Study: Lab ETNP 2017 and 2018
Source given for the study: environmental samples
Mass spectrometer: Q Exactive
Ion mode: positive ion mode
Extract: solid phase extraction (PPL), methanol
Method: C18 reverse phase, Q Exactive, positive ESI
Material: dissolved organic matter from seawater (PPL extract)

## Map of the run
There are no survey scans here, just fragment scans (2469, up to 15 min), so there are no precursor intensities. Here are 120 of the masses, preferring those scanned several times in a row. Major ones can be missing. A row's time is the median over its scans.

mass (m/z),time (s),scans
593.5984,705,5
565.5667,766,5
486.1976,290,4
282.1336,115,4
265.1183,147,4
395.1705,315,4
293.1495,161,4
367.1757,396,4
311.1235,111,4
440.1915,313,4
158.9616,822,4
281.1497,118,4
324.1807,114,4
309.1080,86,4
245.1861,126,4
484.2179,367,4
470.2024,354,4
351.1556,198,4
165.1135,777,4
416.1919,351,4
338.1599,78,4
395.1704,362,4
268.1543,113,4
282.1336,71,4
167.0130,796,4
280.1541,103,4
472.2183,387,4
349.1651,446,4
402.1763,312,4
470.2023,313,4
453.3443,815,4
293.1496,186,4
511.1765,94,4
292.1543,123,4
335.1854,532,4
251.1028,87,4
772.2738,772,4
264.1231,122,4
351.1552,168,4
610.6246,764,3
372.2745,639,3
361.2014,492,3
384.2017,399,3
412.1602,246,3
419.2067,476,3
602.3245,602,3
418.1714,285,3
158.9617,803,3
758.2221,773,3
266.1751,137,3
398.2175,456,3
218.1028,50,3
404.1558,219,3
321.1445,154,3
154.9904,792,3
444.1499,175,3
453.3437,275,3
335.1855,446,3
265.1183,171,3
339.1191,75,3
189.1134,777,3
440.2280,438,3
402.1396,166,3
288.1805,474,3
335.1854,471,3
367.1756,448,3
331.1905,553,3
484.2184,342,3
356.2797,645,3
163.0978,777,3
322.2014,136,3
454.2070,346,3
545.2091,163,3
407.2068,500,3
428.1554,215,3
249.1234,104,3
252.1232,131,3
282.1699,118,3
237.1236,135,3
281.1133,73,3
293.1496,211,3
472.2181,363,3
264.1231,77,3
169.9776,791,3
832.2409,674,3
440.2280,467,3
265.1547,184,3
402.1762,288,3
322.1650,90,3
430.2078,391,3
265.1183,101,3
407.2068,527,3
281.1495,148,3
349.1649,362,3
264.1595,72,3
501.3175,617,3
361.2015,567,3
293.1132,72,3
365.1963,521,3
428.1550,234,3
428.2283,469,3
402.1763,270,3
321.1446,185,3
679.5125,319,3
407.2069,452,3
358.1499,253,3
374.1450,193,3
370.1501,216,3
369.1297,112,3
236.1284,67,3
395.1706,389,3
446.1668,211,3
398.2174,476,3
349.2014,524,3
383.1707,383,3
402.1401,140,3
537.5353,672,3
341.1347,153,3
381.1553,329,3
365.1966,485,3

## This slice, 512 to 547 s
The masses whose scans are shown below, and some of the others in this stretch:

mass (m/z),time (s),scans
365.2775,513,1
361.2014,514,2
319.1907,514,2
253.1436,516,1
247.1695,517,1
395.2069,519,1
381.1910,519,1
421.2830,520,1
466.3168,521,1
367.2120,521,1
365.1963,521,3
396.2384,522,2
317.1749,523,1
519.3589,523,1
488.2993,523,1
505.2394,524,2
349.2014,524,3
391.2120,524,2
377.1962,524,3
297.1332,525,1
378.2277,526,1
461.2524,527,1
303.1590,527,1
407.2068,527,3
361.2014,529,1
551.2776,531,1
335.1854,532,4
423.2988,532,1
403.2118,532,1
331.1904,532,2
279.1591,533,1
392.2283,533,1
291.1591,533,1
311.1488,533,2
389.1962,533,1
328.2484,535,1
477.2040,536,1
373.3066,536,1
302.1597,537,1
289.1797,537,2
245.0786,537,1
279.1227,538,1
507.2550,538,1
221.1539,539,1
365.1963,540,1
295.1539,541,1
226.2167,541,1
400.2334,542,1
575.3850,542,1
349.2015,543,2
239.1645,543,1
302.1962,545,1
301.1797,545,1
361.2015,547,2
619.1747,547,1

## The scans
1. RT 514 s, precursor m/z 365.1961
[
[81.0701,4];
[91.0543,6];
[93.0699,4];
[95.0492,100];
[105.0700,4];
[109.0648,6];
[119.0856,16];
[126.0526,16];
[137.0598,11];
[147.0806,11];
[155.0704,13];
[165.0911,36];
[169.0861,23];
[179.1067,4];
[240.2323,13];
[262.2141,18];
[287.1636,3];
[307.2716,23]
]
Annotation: Ion formula C20H29O6+; adduct and structure open.
Peak assignments: 81.0701 C6H9+; 91.0543 C7H7+; 95.0492 C6H7O+; 105.0700 C8H9+; 109.0648 C7H9O+; 119.0856 C9H11+; 137.0598 C8H9O2+; 147.0806 C10H11O+; 155.0704 C8H11O3+; 165.0911 C10H13O2+; 169.0861 C9H13O3+; 179.1067 C11H15O2+

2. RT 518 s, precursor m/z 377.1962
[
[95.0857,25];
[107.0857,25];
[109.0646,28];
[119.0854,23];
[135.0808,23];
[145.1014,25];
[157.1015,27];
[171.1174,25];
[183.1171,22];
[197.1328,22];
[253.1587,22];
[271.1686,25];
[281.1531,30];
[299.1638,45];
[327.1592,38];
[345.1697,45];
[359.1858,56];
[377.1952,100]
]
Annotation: Ion formula C21H29O6+; adduct and structure open.
Peak assignments: 95.0857 C7H11+; 107.0857 C8H11+; 109.0646 C7H9O+; 119.0854 C9H11+; 135.0808 C9H11O+; 145.1014 C11H13+; 157.1015 C12H13+; 171.1174 C13H15+; 183.1171 C14H15+; 197.1328 C15H17+; 253.1587 C18H21O+; 271.1686 C18H23O2+; 281.1531 C19H21O2+; 299.1638 C19H23O3+; 327.1592 C20H23O4+; 345.1697 C20H25O5+; 359.1858 C21H27O5+; 377.1952 C21H29O6+ (precursor)

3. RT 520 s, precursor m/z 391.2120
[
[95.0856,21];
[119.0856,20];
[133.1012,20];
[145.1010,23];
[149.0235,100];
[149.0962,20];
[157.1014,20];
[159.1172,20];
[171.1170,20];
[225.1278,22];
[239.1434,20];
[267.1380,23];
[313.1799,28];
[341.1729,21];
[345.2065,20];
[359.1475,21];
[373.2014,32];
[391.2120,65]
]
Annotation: Ion formula C22H31O6+; adduct and structure open.
Peak assignments: 95.0856 C7H11+; 119.0856 C9H11+; 133.1012 C10H13+; 145.1010 C11H13+; 149.0235 C8H5O3+; 149.0962 C10H13O+; 157.1014 C12H13+; 159.1172 C12H15+; 171.1170 C13H15+; 225.1278 C16H17O+; 239.1434 C17H19O+; 313.1799 C20H25O3+; 345.2065 C21H29O4+; 373.2014 C22H29O5+; 391.2120 C22H31O6+ (precursor)

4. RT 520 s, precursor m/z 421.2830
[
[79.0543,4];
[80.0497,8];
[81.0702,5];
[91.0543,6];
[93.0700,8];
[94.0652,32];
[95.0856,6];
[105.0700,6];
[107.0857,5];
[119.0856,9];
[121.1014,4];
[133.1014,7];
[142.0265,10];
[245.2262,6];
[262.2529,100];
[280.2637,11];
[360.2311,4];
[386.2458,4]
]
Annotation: Likely formula C20H41N2O5P ([M+H]+, ion C20H42N2O5P+).
Peak assignments: 79.0543 C6H7+; 80.0497 C5H6N+; 81.0702 C6H9+; 91.0543 C7H7+; 93.0700 C7H9+; 94.0652 C6H8N+; 95.0856 C7H11+; 105.0700 C8H9+; 107.0857 C8H11+; 119.0856 C9H11+; 133.1014 C10H13+; 142.0265 C2H9NO4P+; 245.2262 C18H29+; 262.2529 C18H32N+; 280.2637 C18H34NO+
Structure candidates for C20H41N2O5P [M+H]+, most likely first: CCCCCCCCCC=CCCC=CC(O)C(N)COP(=O)(O)OCCN (in silico) (0.16); other (0.84)

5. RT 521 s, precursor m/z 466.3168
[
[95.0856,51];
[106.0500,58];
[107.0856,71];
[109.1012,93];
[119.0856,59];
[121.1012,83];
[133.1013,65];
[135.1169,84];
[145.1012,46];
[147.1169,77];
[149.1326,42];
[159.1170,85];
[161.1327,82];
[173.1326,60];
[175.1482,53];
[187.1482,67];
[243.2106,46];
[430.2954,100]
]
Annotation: Ion formula C26H44NO6+; adduct and structure open.
Peak assignments: 95.0856 C7H11+; 106.0500 C3H8NO3+; 107.0856 C8H11+; 109.1012 C8H13+; 119.0856 C9H11+; 121.1012 C9H13+; 133.1013 C10H13+; 135.1169 C10H15+; 145.1012 C11H13+; 147.1169 C11H15+; 149.1326 C11H17+; 159.1170 C12H15+; 161.1327 C12H17+; 173.1326 C13H17+; 175.1482 C13H19+; 187.1482 C14H19+; 243.2106 C18H27+; 430.2954 C26H40NO4+

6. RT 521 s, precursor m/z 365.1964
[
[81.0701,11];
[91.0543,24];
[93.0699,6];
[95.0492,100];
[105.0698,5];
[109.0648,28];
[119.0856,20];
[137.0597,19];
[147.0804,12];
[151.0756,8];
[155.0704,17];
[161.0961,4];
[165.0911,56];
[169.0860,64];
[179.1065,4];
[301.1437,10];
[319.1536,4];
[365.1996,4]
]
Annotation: Ion formula C20H29O6+; adduct and structure open.
Peak assignments: 81.0701 C6H9+; 91.0543 C7H7+; 93.0699 C7H9+; 95.0492 C6H7O+; 105.0698 C8H9+; 109.0648 C7H9O+; 119.0856 C9H11+; 137.0597 C8H9O2+; 147.0804 C10H11O+; 151.0756 C9H11O2+; 155.0704 C8H11O3+; 165.0911 C10H13O2+; 169.0860 C9H13O3+; 179.1065 C11H15O2+; 301.1437 C18H21O4+; 365.1996 C20H29O6+ (precursor)

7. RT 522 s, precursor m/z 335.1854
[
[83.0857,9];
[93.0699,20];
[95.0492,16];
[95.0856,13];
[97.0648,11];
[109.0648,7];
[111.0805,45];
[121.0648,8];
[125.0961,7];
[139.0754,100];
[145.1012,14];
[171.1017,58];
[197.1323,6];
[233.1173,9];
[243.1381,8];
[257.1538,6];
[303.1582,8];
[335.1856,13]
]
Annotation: Ion formula C19H27O5+; adduct and structure open.
Peak assignments: 83.0857 C6H11+; 93.0699 C7H9+; 95.0492 C6H7O+; 95.0856 C7H11+; 97.0648 C6H9O+; 109.0648 C7H9O+; 111.0805 C7H11O+; 121.0648 C8H9O+; 125.0961 C8H13O+; 139.0754 C8H11O2+; 145.1012 C11H13+; 171.1017 C9H15O3+; 197.1323 C15H17+; 233.1173 C14H17O3+; 243.1381 C16H19O2+; 257.1538 C17H21O2+; 303.1582 C18H23O4+; 335.1856 C19H27O5+ (precursor)

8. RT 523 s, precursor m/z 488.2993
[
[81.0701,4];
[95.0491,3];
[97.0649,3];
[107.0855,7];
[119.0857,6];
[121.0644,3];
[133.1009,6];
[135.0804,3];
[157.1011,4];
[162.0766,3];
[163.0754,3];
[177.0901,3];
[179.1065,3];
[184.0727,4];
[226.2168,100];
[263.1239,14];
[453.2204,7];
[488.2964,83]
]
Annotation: Likely formula C26H43NO6 ([M+Na]+, ion C26H43NNaO6+). Another ion of the same compound would help confirm this.
Peak assignments: 107.0855 C8H11+; 119.0857 C9H11+; 133.1009 C10H13+; 226.2168 C14H28NO+; 488.2964 C26H43NNaO6+ (precursor)

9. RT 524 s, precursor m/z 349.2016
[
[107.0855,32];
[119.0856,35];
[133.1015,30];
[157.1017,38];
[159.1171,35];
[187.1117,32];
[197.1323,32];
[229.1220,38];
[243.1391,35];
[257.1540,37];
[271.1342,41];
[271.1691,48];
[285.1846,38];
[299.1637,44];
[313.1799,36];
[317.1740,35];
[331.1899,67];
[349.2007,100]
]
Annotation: Ion formula C20H29O5+; adduct and structure open.
Peak assignments: 107.0855 C8H11+; 119.0856 C9H11+; 133.1015 C10H13+; 157.1017 C12H13+; 159.1171 C12H15+; 187.1117 C13H15O+; 197.1323 C15H17+; 229.1220 C15H17O2+; 257.1540 C17H21O2+; 271.1691 C18H23O2+; 285.1846 C19H25O2+; 299.1637 C19H23O3+; 313.1799 C20H25O3+; 317.1740 C19H25O4+; 331.1899 C20H27O4+; 349.2007 C20H29O5+ (precursor)

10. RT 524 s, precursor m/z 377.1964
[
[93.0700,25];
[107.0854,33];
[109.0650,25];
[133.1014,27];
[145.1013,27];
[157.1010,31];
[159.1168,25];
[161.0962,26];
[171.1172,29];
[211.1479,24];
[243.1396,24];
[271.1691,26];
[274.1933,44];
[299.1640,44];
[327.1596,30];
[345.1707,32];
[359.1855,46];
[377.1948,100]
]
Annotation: Ion formula C21H29O6+; adduct and structure open.
Peak assignments: 93.0700 C7H9+; 107.0854 C8H11+; 109.0650 C7H9O+; 133.1014 C10H13+; 145.1013 C11H13+; 157.1010 C12H13+; 159.1168 C12H15+; 161.0962 C11H13O+; 171.1172 C13H15+; 211.1479 C16H19+; 271.1691 C18H23O2+; 274.1933 C18H26O2+•; 299.1640 C19H23O3+; 327.1596 C20H23O4+; 345.1707 C20H25O5+; 359.1855 C21H27O5+; 377.1948 C21H29O6+ (precursor)

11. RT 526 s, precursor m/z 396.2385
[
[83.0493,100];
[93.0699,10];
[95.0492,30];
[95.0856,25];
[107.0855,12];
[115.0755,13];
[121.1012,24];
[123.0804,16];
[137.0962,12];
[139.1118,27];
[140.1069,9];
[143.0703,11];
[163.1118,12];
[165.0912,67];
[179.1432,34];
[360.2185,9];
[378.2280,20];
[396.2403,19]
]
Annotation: Ion formula C21H34NO6+; adduct and structure open.
Peak assignments: 83.0493 C5H7O+; 93.0699 C7H9+; 95.0492 C6H7O+; 95.0856 C7H11+; 107.0855 C8H11+; 115.0755 C6H11O2+; 121.1012 C9H13+; 123.0804 C8H11O+; 137.0962 C9H13O+; 139.1118 C9H15O+; 140.1069 C8H14NO+; 143.0703 C7H11O3+; 163.1118 C11H15O+; 165.0912 C10H13O2+; 179.1432 C12H19O+; 378.2280 C21H32NO5+; 396.2403 C21H34NO6+ (precursor)

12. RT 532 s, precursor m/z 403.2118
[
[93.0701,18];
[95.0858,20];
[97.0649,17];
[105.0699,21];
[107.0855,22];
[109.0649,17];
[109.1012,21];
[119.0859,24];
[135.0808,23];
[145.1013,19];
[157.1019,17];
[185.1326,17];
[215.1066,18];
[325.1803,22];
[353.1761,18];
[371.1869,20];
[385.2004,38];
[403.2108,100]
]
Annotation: Ion formula C23H31O6+; adduct and structure open.
Peak assignments: 93.0701 C7H9+; 95.0858 C7H11+; 97.0649 C6H9O+; 105.0699 C8H9+; 107.0855 C8H11+; 109.0649 C7H9O+; 109.1012 C8H13+; 119.0859 C9H11+; 135.0808 C9H11O+; 145.1013 C11H13+; 157.1019 C12H13+; 185.1326 C14H17+; 215.1066 C14H15O2+; 325.1803 C21H25O3+; 353.1761 C22H25O4+; 371.1869 C22H27O5+; 385.2004 C23H29O5+; 403.2108 C23H31O6+ (precursor)

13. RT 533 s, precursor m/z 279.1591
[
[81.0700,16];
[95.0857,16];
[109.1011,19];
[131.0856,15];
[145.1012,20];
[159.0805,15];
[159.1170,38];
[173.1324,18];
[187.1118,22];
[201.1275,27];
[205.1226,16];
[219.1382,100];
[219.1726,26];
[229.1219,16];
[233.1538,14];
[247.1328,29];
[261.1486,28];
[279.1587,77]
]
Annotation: Likely formula C16H22O4 ([M+H]+, ion C16H23O4+).
Peak assignments: 81.0700 C6H9+; 95.0857 C7H11+; 109.1011 C8H13+; 131.0856 C10H11+; 145.1012 C11H13+; 159.0805 C11H11O+; 159.1170 C12H15+; 173.1324 C13H17+; 187.1118 C13H15O+; 201.1275 C14H17O+; 205.1226 C13H17O2+; 219.1382 C14H19O2+; 229.1219 C15H17O2+; 233.1538 C15H21O2+; 247.1328 C15H19O3+; 261.1486 C16H21O3+; 279.1587 C16H23O4+ (precursor)

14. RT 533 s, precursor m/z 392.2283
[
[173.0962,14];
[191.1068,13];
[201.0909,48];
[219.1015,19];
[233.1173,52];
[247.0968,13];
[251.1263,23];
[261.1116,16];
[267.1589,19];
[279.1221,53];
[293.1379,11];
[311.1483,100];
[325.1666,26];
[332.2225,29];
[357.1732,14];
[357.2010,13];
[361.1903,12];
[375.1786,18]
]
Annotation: Likely formula C18H30O8 ([M+NH4]+, ion C18H34NO8+).
Peak assignments: 173.0962 C12H13O+; 191.1068 C12H15O2+; 201.0909 C13H13O2+; 261.1116 C15H17O4+; 267.1589 C15H23O4+; 279.1221 C15H19O5+; 293.1379 C16H21O5+; 311.1483 C16H23O6+
Structure candidates for C18H30O8 [M+NH4]+, most likely first: tetramethyl decane-1,1,10,10-tetracarboxylate, COC(=O)C(CCCCCCCCC(C(=O)OC)C(=O)OC)C(=O)OC (0.10); tetramethyl decane-1,5,6,10-tetracarboxylate, COC(=O)CCCCC(C(=O)OC)C(CCCCC(=O)OC)C(=O)OC (0.05); other (0.85)

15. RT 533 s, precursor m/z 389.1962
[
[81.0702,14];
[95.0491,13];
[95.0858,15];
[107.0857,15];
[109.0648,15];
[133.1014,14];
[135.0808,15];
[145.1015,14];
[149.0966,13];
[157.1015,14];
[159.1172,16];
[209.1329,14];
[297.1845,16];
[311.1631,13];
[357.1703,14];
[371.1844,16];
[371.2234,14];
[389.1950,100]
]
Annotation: Ion formula C22H29O6+; adduct and structure open.
Peak assignments: 81.0702 C6H9+; 95.0491 C6H7O+; 95.0858 C7H11+; 107.0857 C8H11+; 109.0648 C7H9O+; 133.1014 C10H13+; 135.0808 C9H11O+; 145.1015 C11H13+; 149.0966 C10H13O+; 157.1015 C12H13+; 159.1172 C12H15+; 209.1329 C16H17+; 297.1845 C20H25O2+; 311.1631 C20H23O3+; 357.1703 C21H25O5+; 371.1844 C22H27O5+; 389.1950 C22H29O6+ (precursor)

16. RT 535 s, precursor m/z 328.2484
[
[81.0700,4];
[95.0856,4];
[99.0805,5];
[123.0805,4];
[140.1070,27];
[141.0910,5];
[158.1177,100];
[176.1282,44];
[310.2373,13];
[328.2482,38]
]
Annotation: [M+H]+ of C18H33NO4; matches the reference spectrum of C1(=O)CCCCCCCC(C)OC(=O)CC(O)C(CC(C)C)N1. Stereochemistry is not determined.
Peak assignments: 123.0805 C8H11O+; 140.1070 C8H14NO+; 158.1177 C8H16NO2+; 176.1282 C8H18NO3+; 310.2373 C18H32NO3+; 328.2482 C18H34NO4+ (precursor)

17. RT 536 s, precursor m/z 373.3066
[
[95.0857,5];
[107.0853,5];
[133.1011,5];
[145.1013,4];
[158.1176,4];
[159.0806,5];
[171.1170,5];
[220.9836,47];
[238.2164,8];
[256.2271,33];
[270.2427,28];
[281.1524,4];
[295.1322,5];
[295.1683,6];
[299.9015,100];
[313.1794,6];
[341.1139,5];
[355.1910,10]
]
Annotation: Tentative composition C20H41N2O4+. This scan alone may not settle the call. Some main peaks are unassigned, so the spectrum may be mixed.

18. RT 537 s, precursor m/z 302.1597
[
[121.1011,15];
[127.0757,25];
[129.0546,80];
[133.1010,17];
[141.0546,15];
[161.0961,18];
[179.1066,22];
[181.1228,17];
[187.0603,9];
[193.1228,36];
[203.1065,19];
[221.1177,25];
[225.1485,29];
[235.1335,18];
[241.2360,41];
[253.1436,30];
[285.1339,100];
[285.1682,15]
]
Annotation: Likely formula C14H20O6 ([M+NH4]+, ion C14H24NO6+).
Peak assignments: 121.1011 C9H13+; 127.0757 C7H11O2+; 129.0546 C6H9O3+; 133.1010 C10H13+; 141.0546 C7H9O3+; 161.0961 C11H13O+; 179.1066 C11H15O2+; 181.1228 C11H17O2+; 187.0603 C8H11O5+; 193.1228 C12H17O2+; 203.1065 C13H15O2+; 221.1177 C13H17O3+; 225.1485 C13H21O3+; 285.1339 C14H21O6+

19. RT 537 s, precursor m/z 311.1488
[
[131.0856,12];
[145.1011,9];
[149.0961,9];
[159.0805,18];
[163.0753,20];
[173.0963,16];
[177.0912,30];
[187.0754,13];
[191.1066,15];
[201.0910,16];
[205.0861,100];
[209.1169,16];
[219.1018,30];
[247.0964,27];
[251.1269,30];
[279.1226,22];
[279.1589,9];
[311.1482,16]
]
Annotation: Likely formula C16H22O6 ([M+H]+, ion C16H23O6+).
Peak assignments: 131.0856 C10H11+; 145.1011 C11H13+; 149.0961 C10H13O+; 159.0805 C11H11O+; 163.0753 C10H11O2+; 173.0963 C12H13O+; 177.0912 C11H13O2+; 191.1066 C12H15O2+; 201.0910 C13H13O2+; 205.0861 C12H13O3+; 209.1169 C12H17O3+; 219.1018 C13H15O3+; 247.0964 C14H15O4+; 251.1269 C14H19O4+; 279.1226 C15H19O5+; 311.1482 C16H23O6+ (precursor)
Structure candidates for C16H22O6 [M+H]+, most likely first: COC(=O)CCc1oc(CCCC(C)=O)c(C)c1C(=O)OC (0.08); trimethyl 6,7-dimethylidenecyclooctane-1,1,4-tricarboxylate, C=C1CC(C(=O)OC)CCC(C(=O)OC)(C(=O)OC)CC1=C (0.03); other (0.89)

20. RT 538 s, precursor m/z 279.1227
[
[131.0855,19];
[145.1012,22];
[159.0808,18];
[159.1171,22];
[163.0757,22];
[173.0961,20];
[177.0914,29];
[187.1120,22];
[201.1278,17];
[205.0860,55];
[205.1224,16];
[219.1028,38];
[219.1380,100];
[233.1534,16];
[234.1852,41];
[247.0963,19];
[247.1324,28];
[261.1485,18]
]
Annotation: Ion formula C15H19O5+; adduct and structure open.
Peak assignments: 131.0855 C10H11+; 145.1012 C11H13+; 159.0808 C11H11O+; 159.1171 C12H15+; 163.0757 C10H11O2+; 173.0961 C12H13O+; 177.0914 C11H13O2+; 187.1120 C13H15O+; 201.1278 C14H17O+; 205.0860 C12H13O3+; 205.1224 C13H17O2+; 247.0963 C14H15O4+

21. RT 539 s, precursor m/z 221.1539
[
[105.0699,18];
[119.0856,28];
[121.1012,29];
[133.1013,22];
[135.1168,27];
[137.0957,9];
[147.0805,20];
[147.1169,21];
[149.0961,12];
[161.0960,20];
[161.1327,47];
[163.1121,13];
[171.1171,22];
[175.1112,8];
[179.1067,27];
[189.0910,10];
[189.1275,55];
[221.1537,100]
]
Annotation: Ion formula C14H21O2+; adduct and structure open.
Peak assignments: 105.0699 C8H9+; 119.0856 C9H11+; 121.1012 C9H13+; 133.1013 C10H13+; 135.1168 C10H15+; 137.0957 C9H13O+; 147.0805 C10H11O+; 147.1169 C11H15+; 149.0961 C10H13O+; 161.0960 C11H13O+; 161.1327 C12H17+; 163.1121 C11H15O+; 171.1171 C13H15+; 175.1112 C12H15O+; 179.1067 C11H15O2+; 189.1275 C13H17O+; 221.1537 C14H21O2+ (precursor)

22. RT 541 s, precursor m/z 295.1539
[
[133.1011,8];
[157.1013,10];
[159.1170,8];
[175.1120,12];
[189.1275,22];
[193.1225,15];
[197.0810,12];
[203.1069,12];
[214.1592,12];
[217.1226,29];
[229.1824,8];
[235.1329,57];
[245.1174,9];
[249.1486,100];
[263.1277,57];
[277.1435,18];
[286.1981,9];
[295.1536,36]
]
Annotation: Likely formula C16H22O5 ([M+H]+, ion C16H23O5+).
Peak assignments: 133.1011 C10H13+; 157.1013 C12H13+; 159.1170 C12H15+; 175.1120 C12H15O+; 189.1275 C13H17O+; 193.1225 C12H17O2+; 197.0810 C10H13O4+; 203.1069 C13H15O2+; 217.1226 C14H17O2+; 235.1329 C14H19O3+; 245.1174 C15H17O3+; 249.1486 C15H21O3+; 263.1277 C15H19O4+; 277.1435 C16H21O4+; 295.1536 C16H23O5+ (precursor)

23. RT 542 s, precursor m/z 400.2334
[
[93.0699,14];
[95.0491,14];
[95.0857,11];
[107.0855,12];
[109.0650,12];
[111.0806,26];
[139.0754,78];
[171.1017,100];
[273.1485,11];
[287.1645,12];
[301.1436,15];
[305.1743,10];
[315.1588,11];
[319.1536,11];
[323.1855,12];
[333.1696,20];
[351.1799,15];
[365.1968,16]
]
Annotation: Likely formula C20H30O7 ([M+NH4]+, ion C20H34NO7+).
Peak assignments: 93.0699 C7H9+; 95.0491 C6H7O+; 95.0857 C7H11+; 107.0855 C8H11+; 109.0650 C7H9O+; 111.0806 C7H11O+; 139.0754 C8H11O2+; 171.1017 C9H15O3+; 273.1485 C17H21O3+; 287.1645 C18H23O3+; 301.1436 C18H21O4+; 305.1743 C18H25O4+; 315.1588 C19H23O4+; 319.1536 C18H23O5+; 323.1855 C18H27O5+; 333.1696 C19H25O5+; 351.1799 C19H27O6+; 365.1968 C20H29O6+

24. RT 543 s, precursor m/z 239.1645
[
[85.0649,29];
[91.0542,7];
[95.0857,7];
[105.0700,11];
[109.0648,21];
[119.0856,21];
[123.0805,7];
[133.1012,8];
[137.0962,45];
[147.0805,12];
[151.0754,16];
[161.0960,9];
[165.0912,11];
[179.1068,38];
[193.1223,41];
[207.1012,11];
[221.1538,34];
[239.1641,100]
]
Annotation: Ion formula C14H23O3+; adduct and structure open.
Peak assignments: 85.0649 C5H9O+; 91.0542 C7H7+; 95.0857 C7H11+; 105.0700 C8H9+; 109.0648 C7H9O+; 119.0856 C9H11+; 123.0805 C8H11O+; 133.1012 C10H13+; 137.0962 C9H13O+; 151.0754 C9H11O2+; 161.0960 C11H13O+; 165.0912 C10H13O2+; 179.1068 C11H15O2+; 193.1223 C12H17O2+; 221.1538 C14H21O2+; 239.1641 C14H23O3+ (precursor)

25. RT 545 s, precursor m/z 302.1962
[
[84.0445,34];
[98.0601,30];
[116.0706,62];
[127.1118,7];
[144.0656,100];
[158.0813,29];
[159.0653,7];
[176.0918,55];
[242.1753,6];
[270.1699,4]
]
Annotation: Glu-C10:0, CCCCCCCCCC(=O)NC(CCC(=O)O)C(=O)O or a close isomer (C15H27NO5, [M+H]+).
Peak assignments: 84.0445 C4H6NO+; 98.0601 C5H8NO+; 116.0706 C5H10NO2+; 127.1118 C8H15O+; 144.0656 C6H10NO3+; 158.0813 C7H12NO3+; 159.0653 C7H11O4+; 176.0918 C7H14NO4+; 242.1753 C13H24NO3+; 270.1699 C14H24NO4+

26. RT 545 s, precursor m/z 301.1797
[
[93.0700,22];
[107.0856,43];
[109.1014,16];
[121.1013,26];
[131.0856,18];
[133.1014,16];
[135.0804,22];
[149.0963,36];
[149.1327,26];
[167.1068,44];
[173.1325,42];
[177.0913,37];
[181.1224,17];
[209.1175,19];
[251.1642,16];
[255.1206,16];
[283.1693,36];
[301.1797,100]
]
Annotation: Ion formula C19H25O3+; adduct and structure open.
Peak assignments: 93.0700 C7H9+; 107.0856 C8H11+; 109.1014 C8H13+; 121.1013 C9H13+; 131.0856 C10H11+; 133.1014 C10H13+; 135.0804 C9H11O+; 149.0963 C10H13O+; 149.1327 C11H17+; 167.1068 C10H15O2+; 173.1325 C13H17+; 177.0913 C11H13O2+; 181.1224 C11H17O2+; 209.1175 C12H17O3+; 251.1642 C15H23O3+; 283.1693 C19H23O2+; 301.1797 C19H25O3+ (precursor)

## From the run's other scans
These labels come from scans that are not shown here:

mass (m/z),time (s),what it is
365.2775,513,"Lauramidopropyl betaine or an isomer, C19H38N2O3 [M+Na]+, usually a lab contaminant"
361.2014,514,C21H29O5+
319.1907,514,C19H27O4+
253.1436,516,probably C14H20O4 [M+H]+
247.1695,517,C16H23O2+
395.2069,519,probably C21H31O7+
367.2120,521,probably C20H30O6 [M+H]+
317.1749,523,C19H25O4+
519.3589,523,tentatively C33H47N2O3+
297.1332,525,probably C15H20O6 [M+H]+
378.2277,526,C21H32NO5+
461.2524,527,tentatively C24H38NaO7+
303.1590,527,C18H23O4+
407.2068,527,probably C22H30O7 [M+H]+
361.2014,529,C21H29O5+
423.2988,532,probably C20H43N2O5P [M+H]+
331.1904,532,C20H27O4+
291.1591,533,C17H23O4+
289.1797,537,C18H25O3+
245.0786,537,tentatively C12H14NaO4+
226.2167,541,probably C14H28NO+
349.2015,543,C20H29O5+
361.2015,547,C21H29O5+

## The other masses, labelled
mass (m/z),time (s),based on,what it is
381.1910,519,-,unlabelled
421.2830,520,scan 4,probably C20H41N2O5P [M+H]+
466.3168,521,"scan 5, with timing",probably [M+H]+ of the molecule that gives 488.2993 (C26H43NO6)
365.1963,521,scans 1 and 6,C20H29O6+
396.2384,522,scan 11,C21H34NO6+
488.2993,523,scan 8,probably C26H43NO6 [M+Na]+
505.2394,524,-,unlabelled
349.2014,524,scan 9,C20H29O5+
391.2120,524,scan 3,C22H31O6+
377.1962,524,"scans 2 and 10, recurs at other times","C21H29O6+ (perhaps background, or a peak's tail)"
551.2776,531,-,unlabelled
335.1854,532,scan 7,C19H27O5+
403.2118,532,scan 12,C23H31O6+
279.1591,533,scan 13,probably C16H22O4 [M+H]+
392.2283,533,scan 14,probably C18H30O8 [M+NH4]+
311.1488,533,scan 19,probably C16H22O6 [M+H]+
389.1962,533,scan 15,C22H29O6+
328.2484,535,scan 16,"putatively CC(C)CC1NC(=O)CCCCCCCC(C)OC(=O)CC1O, C18H33NO4 [M+H]+"
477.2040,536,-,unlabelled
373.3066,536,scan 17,tentatively C20H41N2O4+ (the spectrum may be mixed)
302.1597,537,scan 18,probably C14H20O6 [M+NH4]+
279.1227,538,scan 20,C15H19O5+
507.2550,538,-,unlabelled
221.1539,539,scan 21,C14H21O2+
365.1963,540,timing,probably [M+H-H2O]+ of the molecule that gives 400.2334 (C20H30O7)
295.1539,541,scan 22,probably C16H22O5 [M+H]+
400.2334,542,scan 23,probably C20H30O7 [M+NH4]+
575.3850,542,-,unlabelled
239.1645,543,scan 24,C14H23O3+
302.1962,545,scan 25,"Glu-C10:0 or an isomer, C15H27NO5 [M+H]+"
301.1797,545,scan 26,C19H25O3+
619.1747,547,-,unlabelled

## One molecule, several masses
- At 523 s, 2 masses probably come from one molecule, C26H43NO6: 488.2993 [M+Na]+ and 466.3168 [M+H]+.
- At 542 s, 2 masses probably come from one molecule, C20H30O7: 400.2334 [M+NH4]+ and 365.1963 [M+H-H2O]+.